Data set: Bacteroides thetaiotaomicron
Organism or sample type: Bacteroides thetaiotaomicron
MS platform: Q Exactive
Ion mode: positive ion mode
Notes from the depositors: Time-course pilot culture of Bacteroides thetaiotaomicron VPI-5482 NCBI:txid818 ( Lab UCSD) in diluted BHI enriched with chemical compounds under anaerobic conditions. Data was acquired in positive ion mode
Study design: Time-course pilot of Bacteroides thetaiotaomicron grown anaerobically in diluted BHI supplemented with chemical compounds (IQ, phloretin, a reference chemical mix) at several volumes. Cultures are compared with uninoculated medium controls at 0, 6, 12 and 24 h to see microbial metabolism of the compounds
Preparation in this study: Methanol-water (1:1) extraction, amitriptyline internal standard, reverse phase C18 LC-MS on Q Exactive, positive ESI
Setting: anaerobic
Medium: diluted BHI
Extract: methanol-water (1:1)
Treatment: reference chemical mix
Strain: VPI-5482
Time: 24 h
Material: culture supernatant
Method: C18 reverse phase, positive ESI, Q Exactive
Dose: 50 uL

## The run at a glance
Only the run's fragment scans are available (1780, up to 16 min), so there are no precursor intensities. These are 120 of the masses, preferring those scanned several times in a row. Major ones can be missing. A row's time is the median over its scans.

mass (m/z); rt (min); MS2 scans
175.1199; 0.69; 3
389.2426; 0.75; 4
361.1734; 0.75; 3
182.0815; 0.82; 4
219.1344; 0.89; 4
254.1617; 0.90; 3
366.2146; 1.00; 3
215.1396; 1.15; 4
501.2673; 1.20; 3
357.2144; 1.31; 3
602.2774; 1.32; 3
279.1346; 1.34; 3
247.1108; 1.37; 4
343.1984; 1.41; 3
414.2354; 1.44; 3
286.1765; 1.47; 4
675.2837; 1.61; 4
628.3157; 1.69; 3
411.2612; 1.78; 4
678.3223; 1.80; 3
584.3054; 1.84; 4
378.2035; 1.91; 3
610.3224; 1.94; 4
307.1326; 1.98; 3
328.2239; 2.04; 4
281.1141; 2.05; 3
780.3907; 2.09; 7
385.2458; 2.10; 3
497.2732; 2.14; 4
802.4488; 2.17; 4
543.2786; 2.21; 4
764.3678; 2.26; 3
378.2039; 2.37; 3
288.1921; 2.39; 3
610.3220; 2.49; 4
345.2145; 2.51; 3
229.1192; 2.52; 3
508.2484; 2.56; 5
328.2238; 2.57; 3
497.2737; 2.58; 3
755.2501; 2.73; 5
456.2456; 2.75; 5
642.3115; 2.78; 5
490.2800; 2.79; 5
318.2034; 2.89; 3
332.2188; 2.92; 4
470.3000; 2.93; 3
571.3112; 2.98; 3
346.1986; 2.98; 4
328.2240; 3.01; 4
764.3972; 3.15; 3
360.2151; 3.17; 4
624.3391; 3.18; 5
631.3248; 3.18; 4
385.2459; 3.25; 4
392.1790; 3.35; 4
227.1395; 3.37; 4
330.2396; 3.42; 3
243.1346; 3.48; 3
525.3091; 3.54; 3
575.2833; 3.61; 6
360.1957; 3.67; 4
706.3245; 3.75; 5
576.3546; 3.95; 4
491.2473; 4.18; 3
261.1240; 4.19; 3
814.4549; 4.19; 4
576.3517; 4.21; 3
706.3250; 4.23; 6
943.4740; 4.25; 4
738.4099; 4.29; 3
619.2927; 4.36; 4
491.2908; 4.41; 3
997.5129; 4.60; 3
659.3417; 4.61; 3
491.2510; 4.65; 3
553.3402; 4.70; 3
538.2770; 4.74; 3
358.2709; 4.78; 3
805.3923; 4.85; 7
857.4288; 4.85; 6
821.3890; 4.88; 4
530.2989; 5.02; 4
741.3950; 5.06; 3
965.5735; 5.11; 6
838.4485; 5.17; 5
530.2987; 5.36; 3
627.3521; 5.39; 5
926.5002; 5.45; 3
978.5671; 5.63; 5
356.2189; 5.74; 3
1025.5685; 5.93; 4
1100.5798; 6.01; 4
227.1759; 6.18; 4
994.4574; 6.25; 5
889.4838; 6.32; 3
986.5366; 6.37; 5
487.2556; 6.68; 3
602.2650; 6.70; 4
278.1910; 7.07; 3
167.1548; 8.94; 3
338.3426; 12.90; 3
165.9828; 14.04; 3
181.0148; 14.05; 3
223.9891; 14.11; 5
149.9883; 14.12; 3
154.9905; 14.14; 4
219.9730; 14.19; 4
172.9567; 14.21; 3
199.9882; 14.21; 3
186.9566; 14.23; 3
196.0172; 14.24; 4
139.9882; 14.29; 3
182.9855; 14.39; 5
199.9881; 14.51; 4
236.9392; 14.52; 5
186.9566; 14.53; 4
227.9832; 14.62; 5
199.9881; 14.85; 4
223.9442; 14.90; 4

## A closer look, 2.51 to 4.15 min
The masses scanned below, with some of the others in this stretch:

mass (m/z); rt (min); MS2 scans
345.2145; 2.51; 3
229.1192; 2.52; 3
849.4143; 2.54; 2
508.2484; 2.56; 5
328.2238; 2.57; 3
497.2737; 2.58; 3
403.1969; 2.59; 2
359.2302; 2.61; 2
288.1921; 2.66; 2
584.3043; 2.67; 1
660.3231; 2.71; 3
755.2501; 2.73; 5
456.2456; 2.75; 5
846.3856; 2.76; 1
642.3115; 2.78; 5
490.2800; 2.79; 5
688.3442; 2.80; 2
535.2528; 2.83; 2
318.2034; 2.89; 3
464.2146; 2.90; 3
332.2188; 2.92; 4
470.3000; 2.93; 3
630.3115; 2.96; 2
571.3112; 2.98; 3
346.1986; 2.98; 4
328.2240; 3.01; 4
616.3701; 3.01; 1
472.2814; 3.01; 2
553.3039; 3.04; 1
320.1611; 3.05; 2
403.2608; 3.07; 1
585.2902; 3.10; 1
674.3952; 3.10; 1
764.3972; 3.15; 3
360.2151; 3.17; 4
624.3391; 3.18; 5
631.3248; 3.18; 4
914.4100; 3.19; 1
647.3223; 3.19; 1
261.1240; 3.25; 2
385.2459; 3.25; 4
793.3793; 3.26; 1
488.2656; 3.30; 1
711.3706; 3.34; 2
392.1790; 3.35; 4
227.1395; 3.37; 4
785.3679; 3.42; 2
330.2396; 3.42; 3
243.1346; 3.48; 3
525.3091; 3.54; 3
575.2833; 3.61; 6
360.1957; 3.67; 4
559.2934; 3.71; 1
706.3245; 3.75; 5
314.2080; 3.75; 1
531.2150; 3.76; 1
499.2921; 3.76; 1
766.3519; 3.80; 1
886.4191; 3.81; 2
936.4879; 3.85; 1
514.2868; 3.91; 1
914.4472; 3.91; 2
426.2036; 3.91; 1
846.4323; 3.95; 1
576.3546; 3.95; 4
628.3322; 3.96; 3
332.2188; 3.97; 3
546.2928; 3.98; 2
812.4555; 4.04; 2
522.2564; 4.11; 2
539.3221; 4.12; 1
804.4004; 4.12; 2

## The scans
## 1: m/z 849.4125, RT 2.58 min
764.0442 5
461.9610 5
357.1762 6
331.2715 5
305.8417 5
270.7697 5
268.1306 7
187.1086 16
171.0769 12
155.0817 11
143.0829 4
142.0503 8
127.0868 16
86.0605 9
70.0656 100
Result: Low-mass fragments fit 171.0769 C7H11N2O3+, 155.0817 C7H11N2O2+, 142.0503 C6H8NO3+, 127.0868 C6H11N2O+, 86.0605 C4H8NO+, 70.0656 C4H8N+. Often a marker: 70.0656 (proline immonium); isomers are possible. Formula: undetermined. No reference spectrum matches.

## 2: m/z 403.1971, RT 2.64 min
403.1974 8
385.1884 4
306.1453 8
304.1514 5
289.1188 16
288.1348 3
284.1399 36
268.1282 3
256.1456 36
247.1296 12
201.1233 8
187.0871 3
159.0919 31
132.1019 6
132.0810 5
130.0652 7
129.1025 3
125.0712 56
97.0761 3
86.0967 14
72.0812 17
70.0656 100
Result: Likely CC(O)C(NC(=O)C(Cc1c[nH]c2ccccc12)NC(=O)C1CCCN1)C(=O)O or a close isomer (C20H26N4O5, [M+H]+). Confidence 0.76. Likely class: Carboxylic acids and derivatives.
Annotated peaks: 70.0656 C4H8N+; 72.0812 C4H10N+; 86.0967 C5H12N+; 125.0712 C6H9N2O+; 130.0652 C9H8N+; 132.0810 C9H10N+; 132.1019 C6H14NO2+; 159.0919 C10H11N2+; 201.1233 C9H17N2O3+; 247.1296 C10H19N2O5+; 256.1456 C15H18N3O+; 284.1399 C16H18N3O2+; 289.1188 C15H17N2O4+; 306.1453 C15H20N3O4+ (loss of C5H7NO); 385.1884 C20H25N4O4+ (loss of H2O); 403.1974 C20H27N4O5+ (precursor)

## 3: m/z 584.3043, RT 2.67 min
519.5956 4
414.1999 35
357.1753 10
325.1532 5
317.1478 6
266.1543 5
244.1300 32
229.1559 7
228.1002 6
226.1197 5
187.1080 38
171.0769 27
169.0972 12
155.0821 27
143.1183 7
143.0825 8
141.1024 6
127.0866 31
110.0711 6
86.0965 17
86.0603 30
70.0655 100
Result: Ion C25H42N7O9+, likely [M+H]+ of C25H41N7O9; structure open. Confidence 0.81. Likely class: Polypeptides.
Annotated peaks: 70.0655 C4H8N+; 86.0603 C4H8NO+; 86.0965 C5H12N+; 110.0711 C5H8N3+; 127.0866 C6H11N2O+; 141.1024 C7H13N2O+; 143.0825 C6H11N2O2+; 143.1183 C7H15N2O+; 155.0821 C7H11N2O2+; 169.0972 C8H13N2O2+; 171.0769 C7H11N2O3+; 187.1080 C8H15N2O3+; 226.1197 C10H16N3O3+; 228.1002 C10H10N7+; 229.1559 C11H21N2O3+; 266.1543 C18H20NO+; 414.1999 C17H28N5O7+

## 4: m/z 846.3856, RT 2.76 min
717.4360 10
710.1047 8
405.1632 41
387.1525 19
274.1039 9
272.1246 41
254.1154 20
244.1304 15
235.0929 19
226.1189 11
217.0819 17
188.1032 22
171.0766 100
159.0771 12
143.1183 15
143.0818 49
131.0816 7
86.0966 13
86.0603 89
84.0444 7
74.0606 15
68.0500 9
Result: Best ion formula, uncertain: C34H56N9O16+. Confidence 0.79.
Annotated peaks: 68.0500 C4H6N+; 74.0606 C3H8NO+; 84.0444 C4H6NO+; 86.0603 C4H8NO+; 86.0966 C5H12N+; 131.0816 C5H11N2O2+; 143.0818 C6H11N2O2+; 143.1183 C7H15N2O+; 159.0771 C6H11N2O3+; 171.0766 C7H11N2O3+; 188.1032 C7H14N3O3+; 217.0819 C8H13N2O5+; 226.1189 C10H16N3O3+; 235.0929 C8H15N2O6+; 254.1154 C12H12N7+; 272.1246 C11H18N3O5+; 274.1039 C10H16N3O6+

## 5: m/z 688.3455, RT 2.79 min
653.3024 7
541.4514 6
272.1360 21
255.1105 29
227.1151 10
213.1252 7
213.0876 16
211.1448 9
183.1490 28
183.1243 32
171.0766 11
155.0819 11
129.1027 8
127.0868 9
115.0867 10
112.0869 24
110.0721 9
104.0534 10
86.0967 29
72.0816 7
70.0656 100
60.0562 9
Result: Low-mass fragments fit 171.0766 C7H11N2O3+, 155.0819 C7H11N2O2+, 129.1027 C6H13N2O+, 127.0868 C6H11N2O+, 115.0867 C5H11N2O+, 112.0869 C5H10N3+, 86.0967 C5H12N+, 72.0816 C4H10N+, 70.0656 C4H8N+. Often a marker: 86.0967 (leucine or isoleucine immonium), 70.0656 (proline immonium); isomers are possible. Formula: undetermined. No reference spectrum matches.

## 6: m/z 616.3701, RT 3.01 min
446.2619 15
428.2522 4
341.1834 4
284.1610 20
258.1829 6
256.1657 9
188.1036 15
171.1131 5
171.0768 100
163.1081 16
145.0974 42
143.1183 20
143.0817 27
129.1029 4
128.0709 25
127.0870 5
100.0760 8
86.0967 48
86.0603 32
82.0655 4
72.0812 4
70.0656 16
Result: Low-mass fragments fit 171.0768 C7H11N2O3+, 163.1081 C6H15N2O3+, 145.0974 C6H13N2O2+, 143.1183 C7H15N2O+, 143.0817 C6H11N2O2+, 128.0709 C6H10NO2+, 100.0760 C5H10NO+, 86.0967 C5H12N+, 86.0603 C4H8NO+, 70.0656 C4H8N+. Often a marker: 86.0967 (leucine or isoleucine immonium), 70.0656 (proline immonium); isomers are possible. Formula: undetermined. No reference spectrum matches.

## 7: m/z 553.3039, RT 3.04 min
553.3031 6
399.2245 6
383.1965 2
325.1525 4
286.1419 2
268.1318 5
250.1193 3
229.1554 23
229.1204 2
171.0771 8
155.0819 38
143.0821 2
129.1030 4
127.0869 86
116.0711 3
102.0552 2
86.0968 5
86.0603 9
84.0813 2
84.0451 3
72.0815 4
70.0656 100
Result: Low-mass fragments fit 171.0771 C7H11N2O3+, 155.0819 C7H11N2O2+, 127.0869 C6H11N2O+, 86.0603 C4H8NO+, 70.0656 C4H8N+. Often a marker: 70.0656 (proline immonium); isomers are possible. Tentative formulas, best first: C30H41N4O6+ 0.14. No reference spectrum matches.

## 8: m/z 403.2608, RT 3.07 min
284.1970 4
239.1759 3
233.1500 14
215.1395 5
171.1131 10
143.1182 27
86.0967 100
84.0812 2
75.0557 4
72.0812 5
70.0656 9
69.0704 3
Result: Tentative formulas, best first: C23H35N2O4+ 0.68. The first would be C23H34N2O4 as [M+H]+. Assuming C23H35N2O4+: fragments: 233.1500 C10H21N2O4+, 215.1395 C10H19N2O3+, 171.1131 C8H15N2O2+, 143.1182 C7H15N2O+, 86.0967 C5H12N+, 72.0812 C4H10N+, 70.0656 C4H8N+. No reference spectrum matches.

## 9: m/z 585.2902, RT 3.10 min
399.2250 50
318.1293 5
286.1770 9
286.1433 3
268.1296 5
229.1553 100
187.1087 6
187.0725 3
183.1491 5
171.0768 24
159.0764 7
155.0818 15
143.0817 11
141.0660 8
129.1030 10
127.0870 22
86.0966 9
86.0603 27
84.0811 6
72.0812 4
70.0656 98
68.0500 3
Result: Best ion formula, uncertain: C25H41N6O10+. Confidence 0.59.
Annotated peaks: 70.0656 C4H8N+; 84.0811 C5H10N+; 86.0603 C4H8NO+; 86.0966 C5H12N+; 127.0870 C6H11N2O+; 129.1030 C6H13N2O+; 141.0660 C6H9N2O2+; 143.0817 C6H11N2O2+; 155.0818 C7H11N2O2+; 159.0764 C6H11N2O3+; 171.0768 C7H11N2O3+; 183.1491 C10H19N2O+; 187.1087 C8H15N2O3+; 229.1553 C11H21N2O3+; 268.1296 C12H18N3O4+; 286.1770 C13H24N3O4+

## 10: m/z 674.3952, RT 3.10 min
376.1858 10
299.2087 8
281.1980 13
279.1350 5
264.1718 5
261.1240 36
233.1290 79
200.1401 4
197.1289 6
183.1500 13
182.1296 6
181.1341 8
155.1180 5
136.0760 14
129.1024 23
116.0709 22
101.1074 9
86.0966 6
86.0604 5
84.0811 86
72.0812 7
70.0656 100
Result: Low-mass fragments fit 136.0760 C8H10NO+, 129.1024 C6H13N2O+, 116.0709 C5H10NO2+, 101.1074 C5H13N2+, 86.0966 C5H12N+, 86.0604 C4H8NO+, 84.0811 C5H10N+, 72.0812 C4H10N+, 70.0656 C4H8N+. Often a marker: 84.0811 (lysine or pipecolate immonium), 70.0656 (proline immonium); isomers are possible. Formula: undetermined. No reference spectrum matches.

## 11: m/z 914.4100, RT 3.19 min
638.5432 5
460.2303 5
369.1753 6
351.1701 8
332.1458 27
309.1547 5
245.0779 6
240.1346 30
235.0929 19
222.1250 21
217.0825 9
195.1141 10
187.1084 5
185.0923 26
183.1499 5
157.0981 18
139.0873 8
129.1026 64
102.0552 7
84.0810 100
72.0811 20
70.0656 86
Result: Ion C38H60N9O17+, likely [M+H]+ of C38H59N9O17; structure open. Confidence 0.79.
Annotated peaks: 70.0656 C4H8N+; 72.0811 C4H10N+; 84.0810 C5H10N+; 102.0552 C4H8NO2+; 129.1026 C6H13N2O+; 139.0873 C7H11N2O+; 157.0981 C7H13N2O2+; 183.1499 C10H19N2O+; 185.0923 C8H13N2O3+; 187.1084 C8H15N2O3+; 195.1141 C10H15N2O2+; 217.0825 C8H13N2O5+; 222.1250 C11H16N3O2+; 235.0929 C8H15N2O6+; 240.1346 C11H18N3O3+; 309.1547 C13H25O8+; 351.1701 C21H23N2O3+; 369.1753 C15H29O10+
Candidates for C38H59N9O17 [M+H]+, with the chance of each: CC(C)C(NC(=O)C(CC(=O)O)NC(=O)C(CCC(=O)O)NC(=O)C(CCCCN)NC(=O)C1CCC(=O)N1)C(=O)N1CCCC1C(=O)NC(CO)C(=O)NC(CCC(=O)O)C(=O)O (in silico) (0.12); other (0.88)

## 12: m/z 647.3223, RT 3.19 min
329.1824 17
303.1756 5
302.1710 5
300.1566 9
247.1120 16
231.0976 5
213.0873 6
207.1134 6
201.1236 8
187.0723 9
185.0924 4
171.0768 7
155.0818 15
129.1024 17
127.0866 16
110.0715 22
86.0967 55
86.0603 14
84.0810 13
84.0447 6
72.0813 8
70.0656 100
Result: Low-mass fragments fit 171.0768 C7H11N2O3+, 155.0818 C7H11N2O2+, 129.1024 C6H13N2O+, 110.0715 C5H8N3+, 86.0967 C5H12N+, 86.0603 C4H8NO+, 84.0810 C5H10N+, 84.0447 C4H6NO+, 72.0813 C4H10N+, 70.0656 C4H8N+. Often a marker: 110.0715 (histidine immonium), 86.0967 (leucine or isoleucine immonium), 70.0656 (proline immonium); isomers are possible. Formula: undetermined. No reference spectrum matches.

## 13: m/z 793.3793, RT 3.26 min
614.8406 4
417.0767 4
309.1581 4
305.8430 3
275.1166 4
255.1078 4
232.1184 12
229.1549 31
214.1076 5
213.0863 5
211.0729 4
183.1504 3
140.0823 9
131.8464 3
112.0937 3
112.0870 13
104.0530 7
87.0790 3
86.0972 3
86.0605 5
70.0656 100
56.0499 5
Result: Best ion formula, uncertain: C32H57N8O13S+. Confidence 0.84.
Annotated peaks: 56.0499 C3H6N+; 70.0656 C4H8N+; 86.0605 C4H8NO+; 104.0530 C4H10NS+; 112.0870 C5H10N3+; 140.0823 C6H10N3O+; 229.1549 C11H21N2O3+; 232.1184 C10H18NO5+; 255.1078 C9H19O8+; 309.1581 C15H17N8+

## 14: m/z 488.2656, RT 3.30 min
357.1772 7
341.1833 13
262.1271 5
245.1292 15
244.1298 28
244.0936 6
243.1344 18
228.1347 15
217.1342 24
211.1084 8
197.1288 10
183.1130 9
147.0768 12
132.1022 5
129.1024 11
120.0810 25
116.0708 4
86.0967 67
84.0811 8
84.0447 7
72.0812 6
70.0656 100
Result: Low-mass fragments fit 147.0768 C5H11N2O3+, 129.1024 C6H13N2O+, 120.0810 C8H10N+, 86.0967 C5H12N+, 84.0811 C5H10N+, 84.0447 C4H6NO+, 72.0812 C4H10N+, 70.0656 C4H8N+. Often a marker: 120.0810 (phenylalanine immonium), 86.0967 (leucine or isoleucine immonium), 70.0656 (proline immonium); isomers are possible. Formula: undetermined. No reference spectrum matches.

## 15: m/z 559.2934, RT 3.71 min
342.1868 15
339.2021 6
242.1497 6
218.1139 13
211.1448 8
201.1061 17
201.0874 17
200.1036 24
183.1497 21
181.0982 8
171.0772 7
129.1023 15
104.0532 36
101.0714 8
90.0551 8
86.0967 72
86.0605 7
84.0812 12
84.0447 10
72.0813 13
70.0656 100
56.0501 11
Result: [M+H]+ of C24H42N6O7S; a weak lead is CCC(C)C(NC(=O)C1CCCN1C(=O)C(N)CCSC)C(=O)NC(CCC(N)=O)C(=O)NC(C)C(=O)O or something close to it. Confidence 0.52.
Annotated peaks: 56.0501 C3H6N+; 70.0656 C4H8N+; 72.0813 C4H10N+; 84.0447 C4H6NO+; 84.0812 C5H10N+; 86.0605 C4H8NO+; 86.0967 C5H12N+; 90.0551 C3H8NO2+; 101.0714 C4H9N2O+; 104.0532 C4H10NS+; 129.1023 C6H13N2O+; 171.0772 C7H11N2O3+; 181.0982 C9H13N2O2+; 183.1497 C10H19N2O+; 200.1036 C8H14N3O3+; 201.0874 C8H13N2O4+; 201.1061 C9H17N2OS+; 211.1448 C11H19N2O2+; 218.1139 C8H16N3O4+; 242.1497 C11H20N3O3+
Candidates for C24H42N6O7S [M+H]+, with the chance of each: CCC(C)C(NC(=O)C1CCCN1C(=O)C(N)CCSC)C(=O)NC(CCC(N)=O)C(=O)NC(C)C(=O)O (0.28); other (0.72)

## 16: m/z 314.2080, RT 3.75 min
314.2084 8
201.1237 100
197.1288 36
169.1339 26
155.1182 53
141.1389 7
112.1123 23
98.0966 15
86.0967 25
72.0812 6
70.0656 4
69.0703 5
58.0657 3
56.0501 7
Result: Ion C15H28N3O4+, likely [M+H]+ of C15H27N3O4; structure open. Confidence 0.78. Likely class: Carboxylic acids and derivatives.
Annotated peaks: 56.0501 C3H6N+; 69.0703 C5H9+; 70.0656 C4H8N+; 72.0812 C4H10N+; 86.0967 C5H12N+; 98.0966 C6H12N+; 112.1123 C7H14N+; 141.1389 C8H17N2+; 155.1182 C8H15N2O+; 169.1339 C9H17N2O+; 197.1288 C10H17N2O2+; 201.1237 C9H17N2O3+; 314.2084 C15H28N3O4+ (precursor)

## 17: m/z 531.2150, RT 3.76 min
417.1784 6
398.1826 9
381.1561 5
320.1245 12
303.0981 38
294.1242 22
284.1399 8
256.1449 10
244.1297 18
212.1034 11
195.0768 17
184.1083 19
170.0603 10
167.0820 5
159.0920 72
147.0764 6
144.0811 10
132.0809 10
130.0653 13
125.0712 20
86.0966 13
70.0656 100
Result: Low-mass fragments fit 167.0820 C8H11N2O2+, 159.0920 C10H11N2+, 147.0764 C5H11N2O3+, 144.0811 C10H10N+, 132.0809 C9H10N+, 130.0653 C9H8N+, 125.0712 C6H9N2O+, 86.0966 C5H12N+, 70.0656 C4H8N+. Often a marker: 159.0920 (tryptophan immonium), 70.0656 (proline immonium); isomers are possible. Formula: undetermined. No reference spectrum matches.

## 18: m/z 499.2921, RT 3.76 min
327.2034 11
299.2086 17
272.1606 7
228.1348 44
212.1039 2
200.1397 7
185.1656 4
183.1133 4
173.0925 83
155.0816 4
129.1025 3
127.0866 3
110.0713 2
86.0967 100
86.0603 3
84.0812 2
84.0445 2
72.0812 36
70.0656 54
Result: Low-mass fragments fit 173.0925 C7H13N2O3+, 86.0967 C5H12N+, 72.0812 C4H10N+, 70.0656 C4H8N+. Often a marker: 86.0967 (leucine or isoleucine immonium), 70.0656 (proline immonium); isomers are possible. Tentative formulas, best first: C27H39N4O5+ 0.10. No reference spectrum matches.

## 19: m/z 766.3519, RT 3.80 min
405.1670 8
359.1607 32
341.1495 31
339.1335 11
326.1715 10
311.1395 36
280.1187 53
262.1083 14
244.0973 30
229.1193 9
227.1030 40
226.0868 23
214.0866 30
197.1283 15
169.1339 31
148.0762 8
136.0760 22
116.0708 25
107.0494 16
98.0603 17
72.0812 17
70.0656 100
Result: Ion C35H52N5O14+, likely [M+H]+ of C35H51N5O14; structure open. Confidence 0.81.
Annotated peaks: 70.0656 C4H8N+; 72.0812 C4H10N+; 98.0603 C5H8NO+; 107.0494 C7H7O+; 116.0708 C5H10NO2+; 136.0760 C8H10NO+; 148.0762 C9H10NO+; 169.1339 C9H17N2O+; 197.1283 C10H17N2O2+; 214.0866 C13H12NO2+; 226.0868 C14H12NO2+; 227.1030 C10H15N2O4+; 229.1193 C10H17N2O4+; 244.0973 C14H14NO3+; 311.1395 C18H19N2O3+; 326.1715 C15H24N3O5+; 341.1495 C19H21N2O4+; 359.1607 C19H23N2O5+; 405.1670 C20H25N2O7+
Candidates for C35H51N5O14 [M+H]+, with the chance of each: CC(C)C(NC(=O)C1CCCN1C(=O)C(Cc1ccc(O)cc1)NCC(=O)C(O)C(O)C(O)CO)C(=O)NC(CCC(=O)O)C(=O)N1CCCC1C(=O)O (in silico) (0.19); other (0.81)

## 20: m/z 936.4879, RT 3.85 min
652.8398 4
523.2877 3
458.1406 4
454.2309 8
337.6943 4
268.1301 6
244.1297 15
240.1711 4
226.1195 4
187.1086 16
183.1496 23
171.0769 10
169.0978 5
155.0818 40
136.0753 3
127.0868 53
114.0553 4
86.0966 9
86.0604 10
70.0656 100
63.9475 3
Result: Low-mass fragments fit 171.0769 C7H11N2O3+, 169.0978 C8H13N2O2+, 155.0818 C7H11N2O2+, 127.0868 C6H11N2O+, 86.0966 C5H12N+, 86.0604 C4H8NO+, 70.0656 C4H8N+. Often a marker: 70.0656 (proline immonium); isomers are possible. Formula: undetermined. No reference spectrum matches.

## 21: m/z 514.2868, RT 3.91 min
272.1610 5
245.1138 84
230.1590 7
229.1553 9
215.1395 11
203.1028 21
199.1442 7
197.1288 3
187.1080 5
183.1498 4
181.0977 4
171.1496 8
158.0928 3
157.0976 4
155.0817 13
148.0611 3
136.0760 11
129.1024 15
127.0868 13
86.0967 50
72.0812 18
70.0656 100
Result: Best ion formula, uncertain: C23H40N5O8+. A better scan would help confirm this. Confidence 0.56.
Annotated peaks: 70.0656 C4H8N+; 72.0812 C4H10N+; 86.0967 C5H12N+; 127.0868 C6H11N2O+; 129.1024 C6H13N2O+; 136.0760 C8H10NO+; 155.0817 C7H11N2O2+; 157.0976 C7H13N2O2+; 171.1496 C9H19N2O+; 187.1080 C8H15N2O3+; 199.1442 C10H19N2O2+; 203.1028 C8H15N2O4+; 215.1395 C10H19N2O3+; 229.1553 C11H21N2O3+; 245.1138 C10H17N2O5+; 272.1610 C12H22N3O4+

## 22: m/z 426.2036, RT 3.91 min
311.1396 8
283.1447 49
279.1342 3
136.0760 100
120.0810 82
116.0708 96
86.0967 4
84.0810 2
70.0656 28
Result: Likely Phe-Tyr-Pro, NC(Cc1ccccc1)C(=O)NC(Cc1ccc(O)cc1)C(=O)N1CCCC1C(=O)O or a close isomer (C23H27N3O5, [M+H]+). Confidence 0.76. Likely class: Carboxylic acids and derivatives.
Annotated peaks: 70.0656 C4H8N+; 86.0967 C5H12N+; 116.0708 C5H10NO2+; 120.0810 C8H10N+; 136.0760 C8H10NO+; 283.1447 C17H19N2O2+; 311.1396 C18H19N2O3+

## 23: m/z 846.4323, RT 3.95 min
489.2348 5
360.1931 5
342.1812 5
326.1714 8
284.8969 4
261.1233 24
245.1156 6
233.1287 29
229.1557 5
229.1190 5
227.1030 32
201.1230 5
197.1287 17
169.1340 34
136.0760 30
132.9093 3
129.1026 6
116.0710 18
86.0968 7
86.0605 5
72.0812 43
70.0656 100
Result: Low-mass fragments fit 169.1340 C9H17N2O+, 136.0760 C8H10NO+, 129.1026 C6H13N2O+, 116.0710 C5H10NO2+, 86.0968 C5H12N+, 72.0812 C4H10N+, 70.0656 C4H8N+. Often a marker: 136.0760 (tyrosine immonium), 70.0656 (proline immonium); isomers are possible. Formula: undetermined. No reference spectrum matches.

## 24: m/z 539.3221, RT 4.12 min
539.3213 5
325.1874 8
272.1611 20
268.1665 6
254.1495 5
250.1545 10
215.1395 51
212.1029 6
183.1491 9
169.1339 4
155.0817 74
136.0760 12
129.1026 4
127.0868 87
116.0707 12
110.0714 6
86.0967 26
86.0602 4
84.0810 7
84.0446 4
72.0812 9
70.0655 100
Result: [M+H]+ of C25H42N6O7; a weak lead is CCC(C)C(NC(=O)C1CCCN1C(=O)CN)C(=O)NCC(=O)N1CCCC1C(=O)NC(C(=O)O)C(C)C or something close to it. Confidence 0.51. Likely class: Polypeptides.
Annotated peaks: 70.0655 C4H8N+; 72.0812 C4H10N+; 84.0446 C4H6NO+; 84.0810 C5H10N+; 86.0967 C5H12N+; 110.0714 C5H8N3+; 116.0707 C5H10NO2+; 127.0868 C6H11N2O+; 129.1026 C6H13N2O+; 136.0760 C8H10NO+; 155.0817 C7H11N2O2+; 169.1339 C9H17N2O+; 183.1491 C10H19N2O+; 212.1029 C9H14N3O3+; 215.1395 C10H19N2O3+; 254.1495 C12H20N3O3+; 268.1665 C13H22N3O3+; 272.1611 C12H22N3O4+; 325.1874 C15H25N4O4+; 539.3213 C25H43N6O7+ (precursor)
Candidates for C25H42N6O7 [M+H]+, with the chance of each: CCC(C)C(NC(=O)C1CCCN1C(=O)CN)C(=O)NCC(=O)N1CCCC1C(=O)NC(C(=O)O)C(C)C (0.33); CC(C)CC(NC(=O)C1CCCN1C(=O)CN)C(=O)NCC(=O)N1CCCC1C(=O)NC(C(=O)O)C(C)C (in silico) (0.05); other (0.62)

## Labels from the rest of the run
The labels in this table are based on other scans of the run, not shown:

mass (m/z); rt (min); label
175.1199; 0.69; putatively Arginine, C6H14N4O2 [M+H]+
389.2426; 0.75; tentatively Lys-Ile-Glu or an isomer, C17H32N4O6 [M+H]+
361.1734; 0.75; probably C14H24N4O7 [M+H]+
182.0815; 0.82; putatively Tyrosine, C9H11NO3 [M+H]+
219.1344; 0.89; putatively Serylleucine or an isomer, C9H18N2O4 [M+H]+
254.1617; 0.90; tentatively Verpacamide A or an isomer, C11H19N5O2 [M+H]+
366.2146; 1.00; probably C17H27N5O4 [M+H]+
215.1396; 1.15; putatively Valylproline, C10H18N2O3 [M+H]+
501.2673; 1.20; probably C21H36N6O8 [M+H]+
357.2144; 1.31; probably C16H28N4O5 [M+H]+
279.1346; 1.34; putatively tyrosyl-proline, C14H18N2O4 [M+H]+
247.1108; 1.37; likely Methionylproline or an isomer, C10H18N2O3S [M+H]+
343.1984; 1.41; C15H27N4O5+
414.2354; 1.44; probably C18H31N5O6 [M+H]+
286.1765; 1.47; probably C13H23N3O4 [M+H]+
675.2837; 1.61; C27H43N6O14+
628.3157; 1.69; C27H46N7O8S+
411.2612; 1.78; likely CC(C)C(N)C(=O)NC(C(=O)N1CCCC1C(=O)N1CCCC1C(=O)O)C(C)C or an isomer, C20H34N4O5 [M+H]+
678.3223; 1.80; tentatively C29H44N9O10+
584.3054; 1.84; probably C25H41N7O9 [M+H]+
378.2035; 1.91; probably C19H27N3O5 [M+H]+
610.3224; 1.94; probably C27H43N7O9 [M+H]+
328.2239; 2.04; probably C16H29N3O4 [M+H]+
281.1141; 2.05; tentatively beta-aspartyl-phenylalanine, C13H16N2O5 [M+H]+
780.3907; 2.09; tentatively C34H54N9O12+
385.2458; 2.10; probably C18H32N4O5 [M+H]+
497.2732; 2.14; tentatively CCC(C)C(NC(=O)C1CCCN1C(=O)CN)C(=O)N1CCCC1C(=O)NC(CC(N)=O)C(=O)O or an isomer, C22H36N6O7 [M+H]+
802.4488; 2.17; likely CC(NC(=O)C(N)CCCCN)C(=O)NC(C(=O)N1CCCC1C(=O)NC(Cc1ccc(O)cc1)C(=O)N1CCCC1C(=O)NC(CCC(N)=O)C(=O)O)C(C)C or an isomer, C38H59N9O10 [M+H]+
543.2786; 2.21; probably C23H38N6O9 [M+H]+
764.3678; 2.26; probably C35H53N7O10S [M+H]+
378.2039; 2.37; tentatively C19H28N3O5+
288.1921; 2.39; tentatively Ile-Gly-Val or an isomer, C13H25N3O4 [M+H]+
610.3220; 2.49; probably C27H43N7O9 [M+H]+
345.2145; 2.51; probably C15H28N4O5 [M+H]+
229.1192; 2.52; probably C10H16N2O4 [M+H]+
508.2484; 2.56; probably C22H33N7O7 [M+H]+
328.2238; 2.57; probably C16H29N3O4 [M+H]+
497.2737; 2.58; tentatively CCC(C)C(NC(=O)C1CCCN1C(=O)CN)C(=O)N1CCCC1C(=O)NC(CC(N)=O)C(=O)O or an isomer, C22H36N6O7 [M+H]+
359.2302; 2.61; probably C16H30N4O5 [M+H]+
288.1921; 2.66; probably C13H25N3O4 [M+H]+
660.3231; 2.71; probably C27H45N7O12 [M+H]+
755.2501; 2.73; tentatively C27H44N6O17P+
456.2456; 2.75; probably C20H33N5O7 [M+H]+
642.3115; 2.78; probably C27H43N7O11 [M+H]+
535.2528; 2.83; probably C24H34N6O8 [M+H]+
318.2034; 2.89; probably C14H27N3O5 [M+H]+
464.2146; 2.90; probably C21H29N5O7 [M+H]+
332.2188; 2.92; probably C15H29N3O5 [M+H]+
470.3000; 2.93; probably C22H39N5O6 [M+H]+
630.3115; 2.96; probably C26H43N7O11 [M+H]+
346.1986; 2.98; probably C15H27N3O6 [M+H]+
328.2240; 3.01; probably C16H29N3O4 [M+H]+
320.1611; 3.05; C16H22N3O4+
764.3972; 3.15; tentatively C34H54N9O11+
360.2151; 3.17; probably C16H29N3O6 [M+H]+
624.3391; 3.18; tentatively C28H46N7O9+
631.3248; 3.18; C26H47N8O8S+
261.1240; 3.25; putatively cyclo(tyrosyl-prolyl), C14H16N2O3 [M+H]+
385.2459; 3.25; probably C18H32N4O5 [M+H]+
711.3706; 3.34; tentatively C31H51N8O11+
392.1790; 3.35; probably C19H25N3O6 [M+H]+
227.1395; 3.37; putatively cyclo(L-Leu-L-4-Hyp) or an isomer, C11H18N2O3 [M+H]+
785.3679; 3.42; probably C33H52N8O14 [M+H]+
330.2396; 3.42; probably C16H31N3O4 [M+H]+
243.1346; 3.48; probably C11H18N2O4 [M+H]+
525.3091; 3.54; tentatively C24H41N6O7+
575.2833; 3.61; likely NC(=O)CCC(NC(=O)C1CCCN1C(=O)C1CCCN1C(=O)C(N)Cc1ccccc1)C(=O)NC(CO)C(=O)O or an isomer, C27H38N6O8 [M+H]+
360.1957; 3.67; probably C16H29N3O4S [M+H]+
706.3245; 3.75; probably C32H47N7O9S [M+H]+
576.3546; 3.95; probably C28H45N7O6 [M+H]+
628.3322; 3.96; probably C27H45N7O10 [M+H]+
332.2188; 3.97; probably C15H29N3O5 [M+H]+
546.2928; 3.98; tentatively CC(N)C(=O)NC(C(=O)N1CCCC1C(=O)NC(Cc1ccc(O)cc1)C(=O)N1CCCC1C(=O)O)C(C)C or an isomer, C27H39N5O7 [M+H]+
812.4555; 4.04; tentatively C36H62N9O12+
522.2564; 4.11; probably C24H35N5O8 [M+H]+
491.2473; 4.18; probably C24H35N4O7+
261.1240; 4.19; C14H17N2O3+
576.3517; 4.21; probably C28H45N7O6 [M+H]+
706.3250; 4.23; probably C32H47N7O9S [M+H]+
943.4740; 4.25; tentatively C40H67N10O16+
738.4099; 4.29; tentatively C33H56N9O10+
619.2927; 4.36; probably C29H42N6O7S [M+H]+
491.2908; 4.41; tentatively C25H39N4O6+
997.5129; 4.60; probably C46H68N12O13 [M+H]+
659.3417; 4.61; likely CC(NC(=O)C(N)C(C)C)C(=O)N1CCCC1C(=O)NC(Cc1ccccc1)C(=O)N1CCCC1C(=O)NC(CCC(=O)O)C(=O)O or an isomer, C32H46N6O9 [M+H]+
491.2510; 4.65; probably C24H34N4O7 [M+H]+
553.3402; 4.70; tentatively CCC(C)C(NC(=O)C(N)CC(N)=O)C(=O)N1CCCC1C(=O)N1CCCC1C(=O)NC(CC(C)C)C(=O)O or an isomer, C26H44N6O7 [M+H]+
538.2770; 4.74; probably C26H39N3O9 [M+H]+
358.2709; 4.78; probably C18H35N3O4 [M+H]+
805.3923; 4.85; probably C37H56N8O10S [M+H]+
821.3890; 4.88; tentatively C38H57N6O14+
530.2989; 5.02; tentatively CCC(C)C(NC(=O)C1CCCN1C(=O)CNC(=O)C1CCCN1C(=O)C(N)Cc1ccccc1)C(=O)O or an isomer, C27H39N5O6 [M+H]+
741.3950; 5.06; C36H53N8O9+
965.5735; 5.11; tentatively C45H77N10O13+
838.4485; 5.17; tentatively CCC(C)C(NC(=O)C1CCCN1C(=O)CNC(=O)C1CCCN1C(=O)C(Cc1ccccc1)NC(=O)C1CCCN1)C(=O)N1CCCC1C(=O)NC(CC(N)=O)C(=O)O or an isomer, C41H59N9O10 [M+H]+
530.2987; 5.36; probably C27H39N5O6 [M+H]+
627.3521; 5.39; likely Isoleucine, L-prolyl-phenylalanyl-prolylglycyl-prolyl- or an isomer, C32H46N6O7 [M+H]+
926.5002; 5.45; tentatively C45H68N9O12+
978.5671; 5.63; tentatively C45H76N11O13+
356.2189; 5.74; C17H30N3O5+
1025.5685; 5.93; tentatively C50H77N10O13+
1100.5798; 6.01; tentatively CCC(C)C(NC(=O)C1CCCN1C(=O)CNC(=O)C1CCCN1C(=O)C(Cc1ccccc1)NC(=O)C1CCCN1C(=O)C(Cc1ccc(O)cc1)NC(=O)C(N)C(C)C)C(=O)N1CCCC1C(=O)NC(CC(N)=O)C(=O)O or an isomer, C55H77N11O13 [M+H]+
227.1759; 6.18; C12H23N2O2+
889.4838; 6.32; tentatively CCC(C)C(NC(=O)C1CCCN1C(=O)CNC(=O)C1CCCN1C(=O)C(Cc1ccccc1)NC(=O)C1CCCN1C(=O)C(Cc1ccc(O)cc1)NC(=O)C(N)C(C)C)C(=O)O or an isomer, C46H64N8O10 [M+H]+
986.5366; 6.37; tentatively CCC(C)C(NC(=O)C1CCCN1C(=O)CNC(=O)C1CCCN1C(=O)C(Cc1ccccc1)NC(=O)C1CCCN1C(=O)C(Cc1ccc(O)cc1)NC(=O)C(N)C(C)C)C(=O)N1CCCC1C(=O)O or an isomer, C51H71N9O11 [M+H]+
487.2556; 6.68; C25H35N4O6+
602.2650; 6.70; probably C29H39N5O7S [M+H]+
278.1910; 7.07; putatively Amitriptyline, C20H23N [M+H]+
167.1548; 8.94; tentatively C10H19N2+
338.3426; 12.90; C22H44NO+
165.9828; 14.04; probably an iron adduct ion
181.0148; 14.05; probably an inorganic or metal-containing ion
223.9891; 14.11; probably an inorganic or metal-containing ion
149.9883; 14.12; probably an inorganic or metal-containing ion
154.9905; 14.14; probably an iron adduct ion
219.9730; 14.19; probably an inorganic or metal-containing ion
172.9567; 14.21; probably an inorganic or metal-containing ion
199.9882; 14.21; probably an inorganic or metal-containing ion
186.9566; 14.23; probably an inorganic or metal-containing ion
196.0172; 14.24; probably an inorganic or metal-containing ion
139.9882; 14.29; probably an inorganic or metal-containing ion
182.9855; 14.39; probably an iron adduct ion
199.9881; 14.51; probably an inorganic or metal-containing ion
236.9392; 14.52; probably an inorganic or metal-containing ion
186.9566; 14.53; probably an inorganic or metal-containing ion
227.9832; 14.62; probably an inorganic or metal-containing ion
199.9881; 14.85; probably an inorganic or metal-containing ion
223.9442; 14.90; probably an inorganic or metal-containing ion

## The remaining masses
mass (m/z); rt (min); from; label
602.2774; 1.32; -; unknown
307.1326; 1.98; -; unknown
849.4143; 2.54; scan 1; unknown
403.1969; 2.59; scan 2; likely CC(O)C(NC(=O)C(Cc1c[nH]c2ccccc12)NC(=O)C1CCCN1)C(=O)O or an isomer, C20H26N4O5 [M+H]+
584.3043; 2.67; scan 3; probably C25H41N7O9 [M+H]+
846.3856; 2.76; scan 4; tentatively C34H56N9O16+
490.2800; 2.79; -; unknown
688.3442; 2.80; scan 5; unknown
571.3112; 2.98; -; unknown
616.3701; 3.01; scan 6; unknown
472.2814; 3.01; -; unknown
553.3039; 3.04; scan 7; unknown
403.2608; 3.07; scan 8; unknown
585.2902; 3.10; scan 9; tentatively C25H41N6O10+
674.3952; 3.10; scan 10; unknown
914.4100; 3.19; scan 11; probably C38H59N9O17 [M+H]+
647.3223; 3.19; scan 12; unknown
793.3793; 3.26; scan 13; tentatively C32H57N8O13S+
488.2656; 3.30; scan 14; unknown
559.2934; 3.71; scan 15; tentatively CCC(C)C(NC(=O)C1CCCN1C(=O)C(N)CCSC)C(=O)NC(CCC(N)=O)C(=O)NC(C)C(=O)O or an isomer, C24H42N6O7S [M+H]+
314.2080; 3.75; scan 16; probably C15H27N3O4 [M+H]+
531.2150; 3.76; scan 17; unknown
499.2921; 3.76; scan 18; unknown
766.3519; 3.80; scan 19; probably C35H51N5O14 [M+H]+
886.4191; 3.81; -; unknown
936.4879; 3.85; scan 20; unknown
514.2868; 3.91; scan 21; tentatively C23H40N5O8+
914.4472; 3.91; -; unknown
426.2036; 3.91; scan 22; likely Phe-Tyr-Pro or an isomer, C23H27N3O5 [M+H]+
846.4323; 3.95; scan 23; unknown
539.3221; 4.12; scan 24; tentatively CCC(C)C(NC(=O)C1CCCN1C(=O)CN)C(=O)NCC(=O)N1CCCC1C(=O)NC(C(=O)O)C(C)C or an isomer, C25H42N6O7 [M+H]+
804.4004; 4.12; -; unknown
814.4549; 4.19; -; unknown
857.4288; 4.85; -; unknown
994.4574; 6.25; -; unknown